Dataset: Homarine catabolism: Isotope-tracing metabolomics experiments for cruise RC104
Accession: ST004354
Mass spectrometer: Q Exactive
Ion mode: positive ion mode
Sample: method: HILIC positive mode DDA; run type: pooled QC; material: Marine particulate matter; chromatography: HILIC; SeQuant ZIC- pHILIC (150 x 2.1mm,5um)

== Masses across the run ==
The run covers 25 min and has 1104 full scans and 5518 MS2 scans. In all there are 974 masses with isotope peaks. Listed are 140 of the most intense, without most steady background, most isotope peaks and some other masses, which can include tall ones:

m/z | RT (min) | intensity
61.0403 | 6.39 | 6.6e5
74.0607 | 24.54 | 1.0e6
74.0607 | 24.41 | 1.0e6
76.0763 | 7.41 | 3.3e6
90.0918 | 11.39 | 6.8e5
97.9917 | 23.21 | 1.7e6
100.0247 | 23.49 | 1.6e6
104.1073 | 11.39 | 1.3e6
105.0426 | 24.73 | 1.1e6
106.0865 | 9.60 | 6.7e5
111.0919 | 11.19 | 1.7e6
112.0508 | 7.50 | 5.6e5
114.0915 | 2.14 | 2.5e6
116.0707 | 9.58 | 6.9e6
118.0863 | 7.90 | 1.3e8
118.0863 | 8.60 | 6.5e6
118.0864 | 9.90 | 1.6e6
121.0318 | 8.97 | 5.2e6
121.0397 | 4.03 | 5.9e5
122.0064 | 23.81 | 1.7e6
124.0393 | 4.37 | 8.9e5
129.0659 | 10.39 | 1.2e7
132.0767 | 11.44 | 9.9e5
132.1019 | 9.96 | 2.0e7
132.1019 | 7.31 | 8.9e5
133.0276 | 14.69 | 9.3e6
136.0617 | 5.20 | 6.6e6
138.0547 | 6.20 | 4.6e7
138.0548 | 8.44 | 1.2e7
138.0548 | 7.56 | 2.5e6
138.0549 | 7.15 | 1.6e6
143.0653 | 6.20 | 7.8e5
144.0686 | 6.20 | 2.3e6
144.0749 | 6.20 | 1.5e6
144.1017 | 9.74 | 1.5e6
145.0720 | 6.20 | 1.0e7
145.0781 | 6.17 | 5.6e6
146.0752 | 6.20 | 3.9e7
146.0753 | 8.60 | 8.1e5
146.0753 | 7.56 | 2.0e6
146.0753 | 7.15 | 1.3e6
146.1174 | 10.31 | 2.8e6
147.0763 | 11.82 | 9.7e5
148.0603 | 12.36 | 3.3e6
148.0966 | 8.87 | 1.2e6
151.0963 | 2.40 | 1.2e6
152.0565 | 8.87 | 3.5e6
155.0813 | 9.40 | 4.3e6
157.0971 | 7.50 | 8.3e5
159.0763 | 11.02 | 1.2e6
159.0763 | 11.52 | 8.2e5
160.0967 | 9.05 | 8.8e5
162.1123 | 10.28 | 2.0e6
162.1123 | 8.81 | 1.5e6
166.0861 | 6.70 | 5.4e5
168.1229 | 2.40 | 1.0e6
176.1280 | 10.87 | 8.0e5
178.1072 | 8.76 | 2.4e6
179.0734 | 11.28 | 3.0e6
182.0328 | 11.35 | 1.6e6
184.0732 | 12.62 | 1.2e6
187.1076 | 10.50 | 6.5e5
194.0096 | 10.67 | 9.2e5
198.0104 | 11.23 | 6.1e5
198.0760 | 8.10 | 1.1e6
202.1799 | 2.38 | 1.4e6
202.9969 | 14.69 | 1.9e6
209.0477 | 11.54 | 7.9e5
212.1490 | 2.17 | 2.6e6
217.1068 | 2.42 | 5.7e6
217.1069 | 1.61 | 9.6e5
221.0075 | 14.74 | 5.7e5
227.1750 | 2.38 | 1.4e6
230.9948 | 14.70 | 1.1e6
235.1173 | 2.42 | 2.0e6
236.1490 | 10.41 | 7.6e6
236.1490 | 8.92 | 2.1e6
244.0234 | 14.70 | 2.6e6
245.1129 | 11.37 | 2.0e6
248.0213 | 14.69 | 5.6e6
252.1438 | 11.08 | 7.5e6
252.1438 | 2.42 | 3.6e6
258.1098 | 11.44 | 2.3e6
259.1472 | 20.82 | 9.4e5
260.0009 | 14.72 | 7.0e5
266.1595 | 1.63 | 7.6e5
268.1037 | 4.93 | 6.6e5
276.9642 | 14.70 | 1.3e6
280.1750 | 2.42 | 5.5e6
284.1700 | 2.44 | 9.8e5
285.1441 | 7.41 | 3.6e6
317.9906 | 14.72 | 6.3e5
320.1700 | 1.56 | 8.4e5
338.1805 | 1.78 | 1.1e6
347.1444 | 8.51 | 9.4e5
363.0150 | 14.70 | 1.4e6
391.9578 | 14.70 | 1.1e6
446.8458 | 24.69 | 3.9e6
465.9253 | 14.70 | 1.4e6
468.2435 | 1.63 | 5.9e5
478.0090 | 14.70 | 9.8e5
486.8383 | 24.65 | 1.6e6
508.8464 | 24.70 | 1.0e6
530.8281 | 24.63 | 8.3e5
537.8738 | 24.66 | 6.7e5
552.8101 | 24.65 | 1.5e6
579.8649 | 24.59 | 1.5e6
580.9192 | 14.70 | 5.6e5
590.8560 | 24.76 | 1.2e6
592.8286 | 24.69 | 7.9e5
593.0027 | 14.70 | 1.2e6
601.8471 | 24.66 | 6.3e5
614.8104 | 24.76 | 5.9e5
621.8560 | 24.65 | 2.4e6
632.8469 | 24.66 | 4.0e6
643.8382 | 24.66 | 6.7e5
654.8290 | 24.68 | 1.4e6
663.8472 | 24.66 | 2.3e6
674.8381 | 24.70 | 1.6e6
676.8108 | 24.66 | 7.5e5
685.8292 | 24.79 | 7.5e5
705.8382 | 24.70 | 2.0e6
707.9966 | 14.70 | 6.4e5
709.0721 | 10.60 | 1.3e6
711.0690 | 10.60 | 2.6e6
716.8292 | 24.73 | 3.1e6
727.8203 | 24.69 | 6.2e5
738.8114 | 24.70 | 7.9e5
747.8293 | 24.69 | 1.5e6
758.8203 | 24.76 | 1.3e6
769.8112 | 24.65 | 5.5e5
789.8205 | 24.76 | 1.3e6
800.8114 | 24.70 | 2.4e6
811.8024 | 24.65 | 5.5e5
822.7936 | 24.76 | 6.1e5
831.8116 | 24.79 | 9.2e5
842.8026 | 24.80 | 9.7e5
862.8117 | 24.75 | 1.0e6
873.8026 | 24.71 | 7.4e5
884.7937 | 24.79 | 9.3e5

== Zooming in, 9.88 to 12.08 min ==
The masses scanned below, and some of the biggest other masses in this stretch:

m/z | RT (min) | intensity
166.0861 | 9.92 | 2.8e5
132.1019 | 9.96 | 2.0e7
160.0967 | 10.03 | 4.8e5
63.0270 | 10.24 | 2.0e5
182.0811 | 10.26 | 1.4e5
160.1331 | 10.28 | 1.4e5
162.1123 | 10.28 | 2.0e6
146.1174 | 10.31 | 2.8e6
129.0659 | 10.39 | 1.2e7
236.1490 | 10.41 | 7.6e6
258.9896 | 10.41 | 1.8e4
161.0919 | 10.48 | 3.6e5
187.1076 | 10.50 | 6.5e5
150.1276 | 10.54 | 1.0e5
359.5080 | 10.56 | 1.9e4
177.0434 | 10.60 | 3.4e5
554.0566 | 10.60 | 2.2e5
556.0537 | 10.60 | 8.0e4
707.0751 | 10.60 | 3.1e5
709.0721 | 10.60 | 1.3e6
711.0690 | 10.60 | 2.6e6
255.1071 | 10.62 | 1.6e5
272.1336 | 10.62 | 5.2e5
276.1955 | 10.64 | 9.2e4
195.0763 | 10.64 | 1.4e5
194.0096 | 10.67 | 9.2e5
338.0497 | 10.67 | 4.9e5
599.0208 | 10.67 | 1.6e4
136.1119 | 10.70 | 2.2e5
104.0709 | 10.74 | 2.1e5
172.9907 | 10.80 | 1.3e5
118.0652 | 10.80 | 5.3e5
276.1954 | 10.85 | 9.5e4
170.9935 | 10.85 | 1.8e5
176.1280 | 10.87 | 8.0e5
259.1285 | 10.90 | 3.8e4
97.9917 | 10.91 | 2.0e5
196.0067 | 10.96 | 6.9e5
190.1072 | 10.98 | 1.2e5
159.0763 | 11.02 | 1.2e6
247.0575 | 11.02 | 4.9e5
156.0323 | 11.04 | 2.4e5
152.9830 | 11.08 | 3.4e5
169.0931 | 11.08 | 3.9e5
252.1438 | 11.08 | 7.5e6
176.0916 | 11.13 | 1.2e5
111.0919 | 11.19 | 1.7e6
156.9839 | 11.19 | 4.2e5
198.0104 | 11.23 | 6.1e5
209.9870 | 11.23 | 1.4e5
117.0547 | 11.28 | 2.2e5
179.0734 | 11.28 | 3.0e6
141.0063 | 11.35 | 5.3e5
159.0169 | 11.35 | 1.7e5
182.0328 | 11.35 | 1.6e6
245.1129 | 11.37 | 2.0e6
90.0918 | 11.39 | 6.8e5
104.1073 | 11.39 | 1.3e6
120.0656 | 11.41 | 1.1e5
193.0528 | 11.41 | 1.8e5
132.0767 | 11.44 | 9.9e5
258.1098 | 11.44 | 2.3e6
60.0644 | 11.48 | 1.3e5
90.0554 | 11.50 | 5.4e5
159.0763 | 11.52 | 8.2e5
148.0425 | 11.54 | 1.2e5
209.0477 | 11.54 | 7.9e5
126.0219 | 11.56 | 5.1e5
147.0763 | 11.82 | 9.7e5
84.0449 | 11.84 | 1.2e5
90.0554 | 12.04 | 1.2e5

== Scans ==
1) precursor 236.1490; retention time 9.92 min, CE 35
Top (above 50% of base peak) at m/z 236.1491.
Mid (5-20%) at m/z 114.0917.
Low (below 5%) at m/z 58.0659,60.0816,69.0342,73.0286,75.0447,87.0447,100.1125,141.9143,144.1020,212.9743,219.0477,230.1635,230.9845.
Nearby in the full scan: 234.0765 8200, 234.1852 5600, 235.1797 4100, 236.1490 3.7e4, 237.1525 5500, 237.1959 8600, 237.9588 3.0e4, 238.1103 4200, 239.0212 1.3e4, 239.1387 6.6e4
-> Ion formula probably C10H22NO5+.
Peak formulas, by exact mass:
  236.1491 C10H22NO5+ precursor
  144.1020 C7H14NO2+
  114.0917 C6H12NO+
  100.1125 C6H14N+
  87.0447 C4H7O2+
  75.0447 C3H7O2+
  73.0286 C3H5O2+
  69.0342 C4H5O+
  60.0816 C3H10N+
  58.0659 C3H8N+

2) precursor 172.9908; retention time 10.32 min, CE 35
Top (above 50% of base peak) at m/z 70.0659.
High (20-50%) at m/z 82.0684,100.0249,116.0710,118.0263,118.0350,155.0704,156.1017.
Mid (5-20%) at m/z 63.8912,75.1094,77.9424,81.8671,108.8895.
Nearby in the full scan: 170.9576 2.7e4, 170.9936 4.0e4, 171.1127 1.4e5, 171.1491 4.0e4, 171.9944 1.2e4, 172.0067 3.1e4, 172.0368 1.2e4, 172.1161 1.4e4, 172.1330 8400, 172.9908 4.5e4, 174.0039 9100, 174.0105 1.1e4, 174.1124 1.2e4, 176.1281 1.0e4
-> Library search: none. No formula scored well.

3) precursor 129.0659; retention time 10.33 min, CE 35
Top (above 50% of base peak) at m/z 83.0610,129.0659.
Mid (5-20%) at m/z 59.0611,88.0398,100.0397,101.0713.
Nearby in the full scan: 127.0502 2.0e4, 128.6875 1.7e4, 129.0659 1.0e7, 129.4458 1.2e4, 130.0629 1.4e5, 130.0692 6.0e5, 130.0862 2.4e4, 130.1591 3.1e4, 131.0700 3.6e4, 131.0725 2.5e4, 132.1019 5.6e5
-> Likely formula C5H8N2O2 ([M+H]+, ion C5H9N2O2+). Likely class: Carboxylic acids and derivatives.
Chance of each structure for C5H8N2O2 [M+H]+:
  1,2,5,6-tetrahydropyrimidine-6-carboxylic acid, O=C(O)C1CC=NCN1: 0.10
  1,2,3,6-tetrahydropyrazine-2-carboxylic acid, O=C(O)C1CN=CCN1: 0.08
  other: 0.82
Peak formulas, by exact mass:
  129.0659 C5H9N2O2+ precursor
  101.0713 C4H9N2O+
  100.0397 C4H6NO2+
  88.0398 C3H6NO2+
  83.0610 C4H7N2+
  59.0611 C2H7N2+

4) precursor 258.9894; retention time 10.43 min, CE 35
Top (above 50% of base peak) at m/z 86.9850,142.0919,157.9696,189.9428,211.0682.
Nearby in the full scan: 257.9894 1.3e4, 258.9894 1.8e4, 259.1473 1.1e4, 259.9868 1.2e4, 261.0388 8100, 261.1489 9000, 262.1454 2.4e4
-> Reads as inorganic or metal-containing ion.

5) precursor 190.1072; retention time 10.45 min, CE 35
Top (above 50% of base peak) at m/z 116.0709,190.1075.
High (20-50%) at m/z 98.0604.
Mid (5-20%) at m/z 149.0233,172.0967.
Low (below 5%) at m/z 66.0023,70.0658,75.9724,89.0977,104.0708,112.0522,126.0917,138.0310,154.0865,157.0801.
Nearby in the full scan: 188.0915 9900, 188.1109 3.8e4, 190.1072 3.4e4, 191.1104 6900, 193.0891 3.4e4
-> The ion is C8H16NO4+.
Peak formulas, by exact mass:
  190.1075 C8H16NO4+ precursor
  172.0967 C8H14NO3+
  116.0709 C5H10NO2+
  98.0604 C5H8NO+

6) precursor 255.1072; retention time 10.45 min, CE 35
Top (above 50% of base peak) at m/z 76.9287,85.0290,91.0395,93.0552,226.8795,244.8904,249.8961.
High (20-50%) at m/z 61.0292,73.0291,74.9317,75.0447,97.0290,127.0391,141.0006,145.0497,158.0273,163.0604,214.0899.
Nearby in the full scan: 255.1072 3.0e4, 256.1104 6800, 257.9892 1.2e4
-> Likely formula C9H18O8 ([M+H]+, ion C9H19O8+).
Chance of each structure for C9H18O8 [M+H]+:
  OCC(O)COC1OC(CO)C(O)C(O)C1O: 0.45
  2-(alpha-galactosyl)glycerol, OCC(CO)OC1OC(CO)C(O)C(O)C1O: 0.29
  OCC(CO)OC1(O)COC(CO)C(O)C1O: 0.05
  other: 0.21
Peak formulas, by exact mass:
  163.0604 C6H11O5+
  145.0497 C6H9O4+
  127.0391 C6H7O3+
  97.0290 C5H5O2+
  93.0552 C3H9O3+
  91.0395 C3H7O3+
  85.0290 C4H5O2+
  75.0447 C3H7O2+
  73.0291 C3H5O2+
  61.0292 C2H5O2+

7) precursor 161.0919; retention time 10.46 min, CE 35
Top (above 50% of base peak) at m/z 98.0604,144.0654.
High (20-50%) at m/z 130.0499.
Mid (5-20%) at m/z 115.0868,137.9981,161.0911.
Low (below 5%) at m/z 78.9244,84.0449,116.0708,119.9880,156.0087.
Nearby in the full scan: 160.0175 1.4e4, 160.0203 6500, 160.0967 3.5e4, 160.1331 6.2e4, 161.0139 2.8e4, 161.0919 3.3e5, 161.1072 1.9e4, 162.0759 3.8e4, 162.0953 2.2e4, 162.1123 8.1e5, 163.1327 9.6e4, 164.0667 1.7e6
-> [M+H]+ of C6H12N2O3; best candidate, uncertain: 5-amino-2-(methylamino)-5-oxopentanoic acid, CNC(CCC(N)=O)C(=O)O. Likely class: Carboxylic acids and derivatives.
Chance of each structure for C6H12N2O3 [M+H]+:
  5-amino-2-(methylamino)-5-oxopentanoic acid, CNC(CCC(N)=O)C(=O)O: 0.68
  other: 0.32
Peak formulas, by exact mass:
  161.0911 C6H13N2O3+ precursor
  144.0654 C6H10NO3+
  130.0499 C5H8NO3+
  115.0868 C5H11N2O+
  98.0604 C5H8NO+

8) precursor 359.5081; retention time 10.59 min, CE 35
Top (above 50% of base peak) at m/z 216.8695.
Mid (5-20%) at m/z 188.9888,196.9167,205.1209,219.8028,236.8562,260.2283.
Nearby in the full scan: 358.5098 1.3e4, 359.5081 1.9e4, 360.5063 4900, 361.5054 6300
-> Reads as inorganic or metal-containing ion.

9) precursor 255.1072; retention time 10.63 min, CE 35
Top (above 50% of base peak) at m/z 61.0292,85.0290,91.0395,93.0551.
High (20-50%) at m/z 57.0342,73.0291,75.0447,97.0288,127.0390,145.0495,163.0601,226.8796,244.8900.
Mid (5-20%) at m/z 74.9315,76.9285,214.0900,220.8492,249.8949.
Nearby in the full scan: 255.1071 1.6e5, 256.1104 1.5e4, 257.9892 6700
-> Likely formula C9H18O8 ([M+H]+, ion C9H19O8+). Likely class: Glycerolipids.
Chance of each structure for C9H18O8 [M+H]+:
  OCC(O)COC1OC(CO)C(O)C(O)C1O: 0.45
  2-(alpha-galactosyl)glycerol, OCC(CO)OC1OC(CO)C(O)C(O)C1O: 0.29
  OCC(CO)OC1(O)COC(CO)C(O)C1O: 0.05
  other: 0.21
Peak formulas, by exact mass:
  163.0601 C6H11O5+
  145.0495 C6H9O4+
  127.0390 C6H7O3+
  97.0288 C5H5O2+
  93.0551 C3H9O3+
  91.0395 C3H7O3+
  85.0290 C4H5O2+
  75.0447 C3H7O2+
  73.0291 C3H5O2+
  61.0292 C2H5O2+
  57.0342 C3H5O+

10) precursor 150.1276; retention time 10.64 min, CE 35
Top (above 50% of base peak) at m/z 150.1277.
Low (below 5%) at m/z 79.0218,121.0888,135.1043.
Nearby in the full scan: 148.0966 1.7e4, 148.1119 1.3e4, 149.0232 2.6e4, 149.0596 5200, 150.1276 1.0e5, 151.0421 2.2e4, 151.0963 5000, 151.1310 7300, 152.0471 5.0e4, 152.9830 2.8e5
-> The ion is C10H16N+.
Peak formulas, by exact mass:
  150.1277 C10H16N+ precursor
  135.1043 C9H13N+•
  121.0888 C8H11N+•

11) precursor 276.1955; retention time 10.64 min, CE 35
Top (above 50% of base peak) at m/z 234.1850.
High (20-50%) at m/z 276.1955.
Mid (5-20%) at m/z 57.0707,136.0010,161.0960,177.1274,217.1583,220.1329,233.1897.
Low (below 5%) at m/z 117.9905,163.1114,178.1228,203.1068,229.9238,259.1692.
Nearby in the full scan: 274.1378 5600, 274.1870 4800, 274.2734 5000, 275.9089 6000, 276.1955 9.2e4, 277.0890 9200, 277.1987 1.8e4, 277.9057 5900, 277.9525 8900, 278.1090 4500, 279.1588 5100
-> The ion is C17H26NO2+.
Chance of each structure for C17H25NO2 [M+H]+:
  CC(C)(C)c1cc(C2CC(=O)N2)cc(C(C)(C)C)c1O (in silico): 0.10
  3-(3,5-ditert-butyl-2-hydroxyphenyl)prop-2-enamide, CC(C)(C)c1cc(C=CC(N)=O)c(O)c(C(C)(C)C)c1: 0.03
  other: 0.87
Peak formulas, by exact mass:
  276.1955 C17H26NO2+ precursor
  259.1692 C17H23O2+
  234.1850 C15H24NO+
  233.1897 C16H25O+
  220.1329 C13H18NO2+
  217.1583 C15H21O+
  177.1274 C12H17O+
  161.0960 C11H13O+
  57.0707 C4H9+

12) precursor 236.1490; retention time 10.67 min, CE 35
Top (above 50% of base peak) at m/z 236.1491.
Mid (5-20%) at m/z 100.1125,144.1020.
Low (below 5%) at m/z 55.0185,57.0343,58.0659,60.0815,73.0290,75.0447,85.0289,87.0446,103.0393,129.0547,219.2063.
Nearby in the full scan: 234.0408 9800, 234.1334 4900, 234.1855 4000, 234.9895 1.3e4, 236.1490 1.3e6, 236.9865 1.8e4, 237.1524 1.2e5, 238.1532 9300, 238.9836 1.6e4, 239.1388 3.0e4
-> The ion is C10H22NO5+.
Peak formulas, by exact mass:
  236.1491 C10H22NO5+ precursor
  144.1020 C7H14NO2+
  129.0547 C6H9O3+
  103.0393 C4H7O3+
  100.1125 C6H14N+
  87.0446 C4H7O2+
  85.0289 C4H5O2+
  75.0447 C3H7O2+
  73.0290 C3H5O2+
  60.0815 C3H10N+
  58.0659 C3H8N+
  57.0343 C3H5O+
  55.0185 C3H3O+

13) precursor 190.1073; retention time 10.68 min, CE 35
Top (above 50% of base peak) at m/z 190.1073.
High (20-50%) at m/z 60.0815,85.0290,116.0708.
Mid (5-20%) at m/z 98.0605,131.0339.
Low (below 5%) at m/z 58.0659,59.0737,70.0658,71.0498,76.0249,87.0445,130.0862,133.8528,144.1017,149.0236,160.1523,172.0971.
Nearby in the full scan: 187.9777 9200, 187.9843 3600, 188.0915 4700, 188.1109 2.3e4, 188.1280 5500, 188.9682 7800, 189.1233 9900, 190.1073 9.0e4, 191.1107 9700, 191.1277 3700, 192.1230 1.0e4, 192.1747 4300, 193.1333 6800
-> The ion is C8H16NO4+.
Peak formulas, by exact mass:
  190.1073 C8H16NO4+ precursor
  172.0971 C8H14NO3+
  131.0339 C5H7O4+
  116.0708 C5H10NO2+
  98.0605 C5H8NO+
  87.0445 C4H7O2+
  85.0290 C4H5O2+
  71.0498 C4H7O+
  60.0815 C3H10N+
  58.0659 C3H8N+

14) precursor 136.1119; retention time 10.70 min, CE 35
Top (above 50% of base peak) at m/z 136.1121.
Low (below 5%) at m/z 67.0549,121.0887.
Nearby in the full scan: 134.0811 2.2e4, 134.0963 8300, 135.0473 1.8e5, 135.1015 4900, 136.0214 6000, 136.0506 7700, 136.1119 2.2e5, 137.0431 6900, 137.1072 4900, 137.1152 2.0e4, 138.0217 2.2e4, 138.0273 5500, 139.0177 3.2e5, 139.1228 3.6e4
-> The ion is C9H14N+.
Peak formulas, by exact mass:
  136.1121 C9H14N+ precursor
  121.0887 C8H11N+•
  67.0549 C5H7+

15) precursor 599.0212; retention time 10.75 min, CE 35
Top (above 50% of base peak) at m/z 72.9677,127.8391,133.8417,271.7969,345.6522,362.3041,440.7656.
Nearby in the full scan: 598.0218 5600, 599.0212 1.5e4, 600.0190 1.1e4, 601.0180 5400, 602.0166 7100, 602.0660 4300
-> Reads as inorganic or metal-containing ion.

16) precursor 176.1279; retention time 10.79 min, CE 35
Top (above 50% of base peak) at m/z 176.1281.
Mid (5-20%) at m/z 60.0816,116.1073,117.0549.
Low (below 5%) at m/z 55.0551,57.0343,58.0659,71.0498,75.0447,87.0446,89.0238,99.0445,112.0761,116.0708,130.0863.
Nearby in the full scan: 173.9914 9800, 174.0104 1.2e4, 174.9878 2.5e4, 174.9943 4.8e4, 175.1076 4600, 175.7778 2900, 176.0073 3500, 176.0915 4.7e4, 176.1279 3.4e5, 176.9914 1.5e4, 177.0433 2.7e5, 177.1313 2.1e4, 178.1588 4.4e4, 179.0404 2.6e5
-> The ion is C8H18NO3+.
Peak formulas, by exact mass:
  176.1281 C8H18NO3+ precursor
  130.0863 C6H12NO2+
  117.0549 C5H9O3+
  116.1073 C6H14NO+
  116.0708 C5H10NO2+
  112.0761 C6H10NO+
  99.0445 C5H7O2+
  89.0238 C3H5O3+
  87.0446 C4H7O2+
  75.0447 C3H7O2+
  71.0498 C4H7O+
  60.0816 C3H10N+
  58.0659 C3H8N+
  57.0343 C3H5O+
  55.0551 C4H7+

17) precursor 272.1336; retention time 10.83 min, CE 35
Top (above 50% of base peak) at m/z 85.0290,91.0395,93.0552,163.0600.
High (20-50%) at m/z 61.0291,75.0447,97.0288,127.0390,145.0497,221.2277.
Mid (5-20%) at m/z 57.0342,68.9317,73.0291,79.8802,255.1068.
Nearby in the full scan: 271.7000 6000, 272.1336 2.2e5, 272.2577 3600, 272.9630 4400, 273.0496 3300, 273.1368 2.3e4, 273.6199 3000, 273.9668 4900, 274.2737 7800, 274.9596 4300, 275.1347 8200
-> This mass peaks at the same time as that of scan 6, and the two masses fit one molecule, C9H18O8, as [M+H]+ there and [M+NH4]+ here. The ion is then C9H22NO8+.
Peak formulas, by exact mass:
  163.0600 C6H11O5+
  145.0497 C6H9O4+
  127.0390 C6H7O3+
  97.0288 C5H5O2+
  93.0552 C3H9O3+
  91.0395 C3H7O3+
  85.0290 C4H5O2+
  75.0447 C3H7O2+
  73.0291 C3H5O2+
  61.0291 C2H5O2+
  57.0342 C3H5O+

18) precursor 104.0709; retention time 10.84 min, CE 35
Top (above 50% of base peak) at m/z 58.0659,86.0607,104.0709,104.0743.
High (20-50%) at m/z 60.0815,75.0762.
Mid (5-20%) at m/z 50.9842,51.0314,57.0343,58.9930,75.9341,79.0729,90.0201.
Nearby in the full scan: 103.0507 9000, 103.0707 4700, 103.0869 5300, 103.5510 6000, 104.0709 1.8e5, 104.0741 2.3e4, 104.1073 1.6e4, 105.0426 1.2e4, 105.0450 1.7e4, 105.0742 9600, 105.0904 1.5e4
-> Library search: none. No formula scored well. Precursor loses H2O to 86.0607, CO2 to 60.0815, CH2O2 to 58.0659. Fragments with one fitting formula: 86.0607 C4H8NO+.

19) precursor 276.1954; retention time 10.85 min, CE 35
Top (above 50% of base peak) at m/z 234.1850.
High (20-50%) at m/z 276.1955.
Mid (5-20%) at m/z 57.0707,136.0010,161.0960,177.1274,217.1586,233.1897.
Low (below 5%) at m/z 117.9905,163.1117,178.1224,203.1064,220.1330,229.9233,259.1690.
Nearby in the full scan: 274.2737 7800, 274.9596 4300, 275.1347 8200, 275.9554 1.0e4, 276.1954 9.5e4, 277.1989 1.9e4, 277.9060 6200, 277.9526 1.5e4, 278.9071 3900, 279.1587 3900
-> The ion is C17H26NO2+.
Chance of each structure for C17H25NO2 [M+H]+:
  CC(C)(C)c1cc(C2CC(=O)N2)cc(C(C)(C)C)c1O (in silico): 0.10
  3-(3,5-ditert-butyl-2-hydroxyphenyl)prop-2-enamide, CC(C)(C)c1cc(C=CC(N)=O)c(O)c(C(C)(C)C)c1: 0.03
  other: 0.87
Peak formulas, by exact mass:
  276.1955 C17H26NO2+ precursor
  234.1850 C15H24NO+
  233.1897 C16H25O+
  220.1330 C13H18NO2+
  217.1586 C15H21O+
  177.1274 C12H17O+
  161.0960 C11H13O+
  57.0707 C4H9+

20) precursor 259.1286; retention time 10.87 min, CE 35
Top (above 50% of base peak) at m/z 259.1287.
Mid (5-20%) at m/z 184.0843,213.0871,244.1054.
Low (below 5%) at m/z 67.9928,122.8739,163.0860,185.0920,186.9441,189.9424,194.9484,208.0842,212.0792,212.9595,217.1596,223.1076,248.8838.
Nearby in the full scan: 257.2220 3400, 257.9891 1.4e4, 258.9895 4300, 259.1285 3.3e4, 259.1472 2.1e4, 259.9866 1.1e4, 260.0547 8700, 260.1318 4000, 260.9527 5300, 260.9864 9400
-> The ion is C11H19N2O5+.
Peak formulas, by exact mass:
  259.1287 C11H19N2O5+ precursor
  244.1054 C10H16N2O5+•
  223.1076 C11H15N2O3+
  213.0871 C9H13N2O4+
  212.0792 C9H12N2O4+•
  208.0842 C10H12N2O3+•
  185.0920 C8H13N2O3+
  184.0843 C8H12N2O3+•
  163.0860 C9H11N2O+

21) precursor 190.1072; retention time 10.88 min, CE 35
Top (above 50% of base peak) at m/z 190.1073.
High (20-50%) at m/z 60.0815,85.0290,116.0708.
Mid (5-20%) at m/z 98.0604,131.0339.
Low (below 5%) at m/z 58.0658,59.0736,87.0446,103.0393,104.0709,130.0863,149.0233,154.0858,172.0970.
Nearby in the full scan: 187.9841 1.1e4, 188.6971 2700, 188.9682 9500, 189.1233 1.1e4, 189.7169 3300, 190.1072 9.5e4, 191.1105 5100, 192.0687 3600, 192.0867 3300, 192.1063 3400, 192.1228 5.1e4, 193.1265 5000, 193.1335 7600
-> The ion is C8H16NO4+.
Peak formulas, by exact mass:
  190.1073 C8H16NO4+ precursor
  131.0339 C5H7O4+
  116.0708 C5H10NO2+
  104.0709 C4H10NO2+
  98.0604 C5H8NO+
  87.0446 C4H7O2+
  85.0290 C4H5O2+
  60.0815 C3H10N+
  58.0658 C3H8N+

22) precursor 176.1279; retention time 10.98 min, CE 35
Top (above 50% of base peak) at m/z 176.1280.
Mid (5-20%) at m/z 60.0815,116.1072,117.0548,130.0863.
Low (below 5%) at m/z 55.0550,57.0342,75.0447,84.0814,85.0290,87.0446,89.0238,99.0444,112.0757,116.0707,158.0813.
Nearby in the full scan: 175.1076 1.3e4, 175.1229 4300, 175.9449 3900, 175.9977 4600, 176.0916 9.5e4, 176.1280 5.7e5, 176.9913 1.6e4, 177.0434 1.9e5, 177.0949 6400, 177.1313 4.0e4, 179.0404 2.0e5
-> The ion is C8H18NO3+.
Peak formulas, by exact mass:
  176.1280 C8H18NO3+ precursor
  130.0863 C6H12NO2+
  117.0548 C5H9O3+
  116.1072 C6H14NO+
  112.0757 C6H10NO+
  99.0444 C5H7O2+
  89.0238 C3H5O3+
  87.0446 C4H7O2+
  84.0814 C5H10N+
  75.0447 C3H7O2+
  60.0815 C3H10N+
  57.0342 C3H5O+
  55.0550 C4H7+

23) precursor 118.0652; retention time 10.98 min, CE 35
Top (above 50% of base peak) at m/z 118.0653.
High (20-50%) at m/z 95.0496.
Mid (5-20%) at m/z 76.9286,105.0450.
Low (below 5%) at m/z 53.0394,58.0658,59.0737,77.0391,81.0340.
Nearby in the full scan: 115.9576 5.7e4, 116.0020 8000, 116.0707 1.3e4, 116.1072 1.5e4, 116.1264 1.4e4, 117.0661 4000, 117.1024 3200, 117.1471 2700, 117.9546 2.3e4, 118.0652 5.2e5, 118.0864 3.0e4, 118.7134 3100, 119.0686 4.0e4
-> Ion formula probably C8H8N+.

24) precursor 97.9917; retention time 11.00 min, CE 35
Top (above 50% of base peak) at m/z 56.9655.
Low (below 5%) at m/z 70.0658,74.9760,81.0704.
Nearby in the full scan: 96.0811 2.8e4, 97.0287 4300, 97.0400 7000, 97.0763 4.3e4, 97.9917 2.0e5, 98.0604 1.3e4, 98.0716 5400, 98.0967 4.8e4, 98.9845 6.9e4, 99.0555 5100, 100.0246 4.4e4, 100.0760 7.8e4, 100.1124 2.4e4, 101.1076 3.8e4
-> Reads as inorganic or metal-containing ion.

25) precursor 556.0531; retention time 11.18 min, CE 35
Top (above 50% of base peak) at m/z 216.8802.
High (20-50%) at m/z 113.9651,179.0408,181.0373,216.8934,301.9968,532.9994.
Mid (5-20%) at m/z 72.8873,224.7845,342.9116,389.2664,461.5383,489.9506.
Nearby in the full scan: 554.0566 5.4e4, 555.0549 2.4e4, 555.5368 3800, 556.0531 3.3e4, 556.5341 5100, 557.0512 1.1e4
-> Reads as inorganic or metal-containing ion.

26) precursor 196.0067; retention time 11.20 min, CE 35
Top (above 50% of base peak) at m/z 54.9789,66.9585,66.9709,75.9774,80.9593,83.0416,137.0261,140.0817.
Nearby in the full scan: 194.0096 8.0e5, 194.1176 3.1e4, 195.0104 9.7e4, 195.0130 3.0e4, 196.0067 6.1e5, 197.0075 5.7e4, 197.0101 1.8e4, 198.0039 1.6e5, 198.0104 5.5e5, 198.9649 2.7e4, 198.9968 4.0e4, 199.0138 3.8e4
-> Reads as inorganic or metal-containing ion.

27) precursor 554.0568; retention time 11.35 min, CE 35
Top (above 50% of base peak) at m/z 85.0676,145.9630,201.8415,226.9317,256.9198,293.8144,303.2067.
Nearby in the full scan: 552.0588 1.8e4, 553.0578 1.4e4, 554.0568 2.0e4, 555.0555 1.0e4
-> Reads as inorganic or metal-containing ion.

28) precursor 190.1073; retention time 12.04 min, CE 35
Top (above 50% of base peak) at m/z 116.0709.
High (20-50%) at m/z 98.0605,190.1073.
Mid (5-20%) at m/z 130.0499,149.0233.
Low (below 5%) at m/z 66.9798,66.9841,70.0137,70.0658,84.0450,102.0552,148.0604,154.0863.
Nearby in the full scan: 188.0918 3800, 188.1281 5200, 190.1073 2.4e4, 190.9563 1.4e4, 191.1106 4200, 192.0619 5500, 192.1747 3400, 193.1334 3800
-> The ion is C8H16NO4+. Likely class: Carboxylic acids and derivatives.
Peak formulas, by exact mass:
  190.1073 C8H16NO4+ precursor
  130.0499 C5H8NO3+
  116.0709 C5H10NO2+
  98.0605 C5H8NO+
  84.0450 C4H6NO+

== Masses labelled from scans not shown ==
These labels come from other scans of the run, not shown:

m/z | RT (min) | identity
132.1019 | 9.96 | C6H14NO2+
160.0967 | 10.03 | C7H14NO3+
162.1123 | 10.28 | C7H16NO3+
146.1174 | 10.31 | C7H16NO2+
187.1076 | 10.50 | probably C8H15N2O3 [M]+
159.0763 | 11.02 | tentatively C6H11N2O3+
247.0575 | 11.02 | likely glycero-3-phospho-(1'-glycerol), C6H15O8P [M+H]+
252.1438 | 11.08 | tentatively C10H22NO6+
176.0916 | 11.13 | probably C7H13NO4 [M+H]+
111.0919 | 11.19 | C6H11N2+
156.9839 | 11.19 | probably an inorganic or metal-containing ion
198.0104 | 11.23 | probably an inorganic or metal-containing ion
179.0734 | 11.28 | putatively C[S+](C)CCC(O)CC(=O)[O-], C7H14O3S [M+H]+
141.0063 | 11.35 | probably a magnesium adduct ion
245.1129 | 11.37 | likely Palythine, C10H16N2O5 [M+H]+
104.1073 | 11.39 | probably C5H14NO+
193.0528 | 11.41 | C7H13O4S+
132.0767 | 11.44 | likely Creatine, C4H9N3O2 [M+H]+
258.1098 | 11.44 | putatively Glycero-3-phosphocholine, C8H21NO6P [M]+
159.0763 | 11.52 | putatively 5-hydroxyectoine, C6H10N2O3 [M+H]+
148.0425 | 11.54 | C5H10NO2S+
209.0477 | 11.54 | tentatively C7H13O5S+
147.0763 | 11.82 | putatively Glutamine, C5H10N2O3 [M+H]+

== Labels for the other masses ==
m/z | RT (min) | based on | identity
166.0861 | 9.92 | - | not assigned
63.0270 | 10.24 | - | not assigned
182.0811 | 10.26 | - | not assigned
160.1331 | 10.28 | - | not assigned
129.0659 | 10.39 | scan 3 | probably C5H8N2O2 [M+H]+
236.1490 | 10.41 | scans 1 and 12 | tentatively C10H22NO5+
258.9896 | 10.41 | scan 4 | probably an inorganic or metal-containing ion
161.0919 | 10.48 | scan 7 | tentatively 5-amino-2-(methylamino)-5-oxopentanoic acid, C6H12N2O3 [M+H]+
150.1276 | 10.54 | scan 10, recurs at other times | C10H16N+ (perhaps background, or a peak's tail)
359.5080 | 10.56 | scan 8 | probably an inorganic or metal-containing ion
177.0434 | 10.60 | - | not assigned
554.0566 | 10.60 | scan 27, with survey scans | probably an isotope peak of 552.0596
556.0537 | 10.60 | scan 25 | probably an inorganic or metal-containing ion
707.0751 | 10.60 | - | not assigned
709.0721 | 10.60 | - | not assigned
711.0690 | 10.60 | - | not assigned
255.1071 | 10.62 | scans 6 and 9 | probably C9H18O8 [M+H]+
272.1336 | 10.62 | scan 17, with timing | probably [M+NH4]+ of the molecule that gives 255.1071 (C9H18O8)
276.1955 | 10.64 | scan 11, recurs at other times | C17H26NO2+ (perhaps background, or a peak's tail)
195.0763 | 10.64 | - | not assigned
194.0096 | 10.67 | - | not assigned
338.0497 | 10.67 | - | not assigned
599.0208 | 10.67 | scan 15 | probably an inorganic or metal-containing ion
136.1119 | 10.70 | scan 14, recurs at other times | C9H14N+ (perhaps background, or a peak's tail)
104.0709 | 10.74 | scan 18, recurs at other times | not assigned (perhaps background, or a peak's tail)
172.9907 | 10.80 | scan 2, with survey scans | probably an isotope peak of 170.9935
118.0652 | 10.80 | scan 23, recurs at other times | tentatively C8H8N+ (perhaps background, or a peak's tail)
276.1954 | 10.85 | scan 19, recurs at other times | C17H26NO2+ (perhaps background, or a peak's tail)
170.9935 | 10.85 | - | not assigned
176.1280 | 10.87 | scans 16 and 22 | C8H18NO3+
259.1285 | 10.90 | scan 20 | C11H19N2O5+
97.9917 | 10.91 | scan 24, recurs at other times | probably an inorganic or metal-containing ion (perhaps background, or a peak's tail)
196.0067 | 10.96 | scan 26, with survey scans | probably an isotope peak of 194.0096
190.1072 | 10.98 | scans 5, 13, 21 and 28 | C8H16NO4+
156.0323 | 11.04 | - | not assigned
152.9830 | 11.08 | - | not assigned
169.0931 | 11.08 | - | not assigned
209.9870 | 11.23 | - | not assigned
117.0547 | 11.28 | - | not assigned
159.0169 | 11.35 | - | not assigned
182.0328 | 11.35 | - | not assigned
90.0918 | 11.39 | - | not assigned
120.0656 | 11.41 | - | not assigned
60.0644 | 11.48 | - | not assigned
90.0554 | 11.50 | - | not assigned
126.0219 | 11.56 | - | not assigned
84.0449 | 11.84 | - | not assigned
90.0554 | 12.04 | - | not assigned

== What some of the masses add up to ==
- At 10.62 min, 2 masses probably come from one molecule, C9H18O8: 255.1071 [M+H]+ and 272.1336 [M+NH4]+.